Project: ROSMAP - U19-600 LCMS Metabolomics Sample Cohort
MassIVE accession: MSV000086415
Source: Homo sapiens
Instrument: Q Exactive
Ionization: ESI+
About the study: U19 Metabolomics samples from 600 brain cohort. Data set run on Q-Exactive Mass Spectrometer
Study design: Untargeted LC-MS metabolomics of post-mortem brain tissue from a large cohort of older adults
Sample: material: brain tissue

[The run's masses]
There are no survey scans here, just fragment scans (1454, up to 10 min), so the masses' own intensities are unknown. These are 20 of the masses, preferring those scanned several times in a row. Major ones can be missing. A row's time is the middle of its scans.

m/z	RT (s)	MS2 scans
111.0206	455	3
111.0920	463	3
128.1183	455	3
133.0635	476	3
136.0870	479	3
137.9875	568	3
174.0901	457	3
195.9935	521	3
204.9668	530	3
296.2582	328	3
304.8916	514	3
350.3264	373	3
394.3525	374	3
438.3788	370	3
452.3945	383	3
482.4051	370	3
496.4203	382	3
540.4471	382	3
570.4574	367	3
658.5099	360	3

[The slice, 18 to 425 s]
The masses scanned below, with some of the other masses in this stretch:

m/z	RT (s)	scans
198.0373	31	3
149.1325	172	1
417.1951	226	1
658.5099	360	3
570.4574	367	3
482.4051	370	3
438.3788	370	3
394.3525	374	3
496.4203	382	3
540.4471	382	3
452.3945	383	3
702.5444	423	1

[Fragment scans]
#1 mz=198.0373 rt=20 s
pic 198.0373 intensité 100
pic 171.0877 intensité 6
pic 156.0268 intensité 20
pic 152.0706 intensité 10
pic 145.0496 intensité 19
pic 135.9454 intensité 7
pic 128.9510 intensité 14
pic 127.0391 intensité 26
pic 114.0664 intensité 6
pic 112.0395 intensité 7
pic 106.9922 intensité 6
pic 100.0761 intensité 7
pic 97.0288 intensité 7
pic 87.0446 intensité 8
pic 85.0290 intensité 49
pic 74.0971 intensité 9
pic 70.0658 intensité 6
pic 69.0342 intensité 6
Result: Best ion formula, uncertain: C6H9NNaO5+.
Candidates for C6H9NO5 [M+Na]+, with the chance of each:
3-hydroxy-2-(2-oxopropanoylamino)propanoic acid, CC(=O)C(=O)NC(CO)C(=O)O, p=0.04
8,9-dihydroxy-2,6-dioxa-4-azabicyclo[3.3.1]nonan-3-one, O=C1NC2OCC(O)C(O1)C2O, p=0.04
O=C1NC2OC(CO)C(O)C2O1, p=0.04
none of these, p=0.88
Peak formulas, by exact mass:
69.0342 = C4H5O+
70.0658 = C4H8N+
85.0290 = C4H5O2+
87.0446 = C4H7O2+
97.0288 = C5H5O2+
112.0395 = C5H6NO2+
127.0391 = C6H7O3+
145.0496 = C6H9O4+
156.0268 = C4H7NNaO4+
198.0373 = C6H9NNaO5+ precursor

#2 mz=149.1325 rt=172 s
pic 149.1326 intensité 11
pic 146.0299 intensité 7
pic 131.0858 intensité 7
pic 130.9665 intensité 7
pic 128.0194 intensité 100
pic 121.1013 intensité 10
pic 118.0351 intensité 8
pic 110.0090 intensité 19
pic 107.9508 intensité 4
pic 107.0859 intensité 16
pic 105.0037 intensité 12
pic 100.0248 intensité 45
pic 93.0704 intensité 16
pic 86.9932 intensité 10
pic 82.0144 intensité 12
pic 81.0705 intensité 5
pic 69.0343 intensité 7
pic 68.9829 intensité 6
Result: Best ion formula, uncertain: C11H17+. May be an in-source fragment. Some main peaks are unassigned, so the spectrum may be mixed.

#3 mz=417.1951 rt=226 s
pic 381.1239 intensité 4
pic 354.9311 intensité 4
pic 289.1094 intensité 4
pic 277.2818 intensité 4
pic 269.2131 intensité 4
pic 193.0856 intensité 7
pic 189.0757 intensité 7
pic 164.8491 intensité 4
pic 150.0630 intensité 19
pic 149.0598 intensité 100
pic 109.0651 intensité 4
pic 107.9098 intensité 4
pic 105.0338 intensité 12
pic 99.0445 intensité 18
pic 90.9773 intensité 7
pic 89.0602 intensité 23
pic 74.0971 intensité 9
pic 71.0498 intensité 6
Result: C19H30NO9+; most likely C19H26O9 as [M+NH4]+. No structure assigned. What was isolated is the M+1 isotope of that ion.

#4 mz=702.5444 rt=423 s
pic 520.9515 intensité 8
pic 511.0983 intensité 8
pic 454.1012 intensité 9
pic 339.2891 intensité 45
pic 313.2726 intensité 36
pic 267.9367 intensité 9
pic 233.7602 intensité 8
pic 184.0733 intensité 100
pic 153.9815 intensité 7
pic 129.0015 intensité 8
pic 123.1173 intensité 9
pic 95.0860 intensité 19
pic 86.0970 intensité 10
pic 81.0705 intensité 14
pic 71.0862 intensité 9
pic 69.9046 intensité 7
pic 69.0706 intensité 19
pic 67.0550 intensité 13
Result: Composition C39H77NO7P+; not identified further. Class: Glycerophospholipids. A better scan would help confirm this.
Peak formulas, by exact mass:
67.0550 = C5H7+
69.0706 = C5H9+
71.0862 = C5H11+
81.0705 = C6H9+
86.0970 = C5H12N+
95.0860 = C7H11+
123.1173 = C9H15+
184.0733 = C5H15NO4P+
339.2891 = C21H39O3+

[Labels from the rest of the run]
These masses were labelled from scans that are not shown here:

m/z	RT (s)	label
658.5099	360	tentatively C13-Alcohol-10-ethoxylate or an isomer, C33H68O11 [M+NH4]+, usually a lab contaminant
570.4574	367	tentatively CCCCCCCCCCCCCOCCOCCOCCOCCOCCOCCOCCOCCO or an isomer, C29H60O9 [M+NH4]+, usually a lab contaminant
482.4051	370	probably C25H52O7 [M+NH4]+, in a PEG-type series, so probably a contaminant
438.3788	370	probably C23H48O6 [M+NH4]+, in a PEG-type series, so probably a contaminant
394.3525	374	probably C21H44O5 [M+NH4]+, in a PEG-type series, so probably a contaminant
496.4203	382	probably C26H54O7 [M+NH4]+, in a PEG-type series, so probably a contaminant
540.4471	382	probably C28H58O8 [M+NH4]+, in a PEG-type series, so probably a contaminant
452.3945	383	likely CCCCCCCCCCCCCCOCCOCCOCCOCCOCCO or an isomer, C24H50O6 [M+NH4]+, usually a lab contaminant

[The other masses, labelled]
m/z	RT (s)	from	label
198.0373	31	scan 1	tentatively C6H9NNaO5+
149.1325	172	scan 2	tentatively C11H17+ (the spectrum may be mixed)
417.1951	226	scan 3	perhaps an isotope peak of C19H30NO9+
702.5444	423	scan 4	probably C39H77NO7P+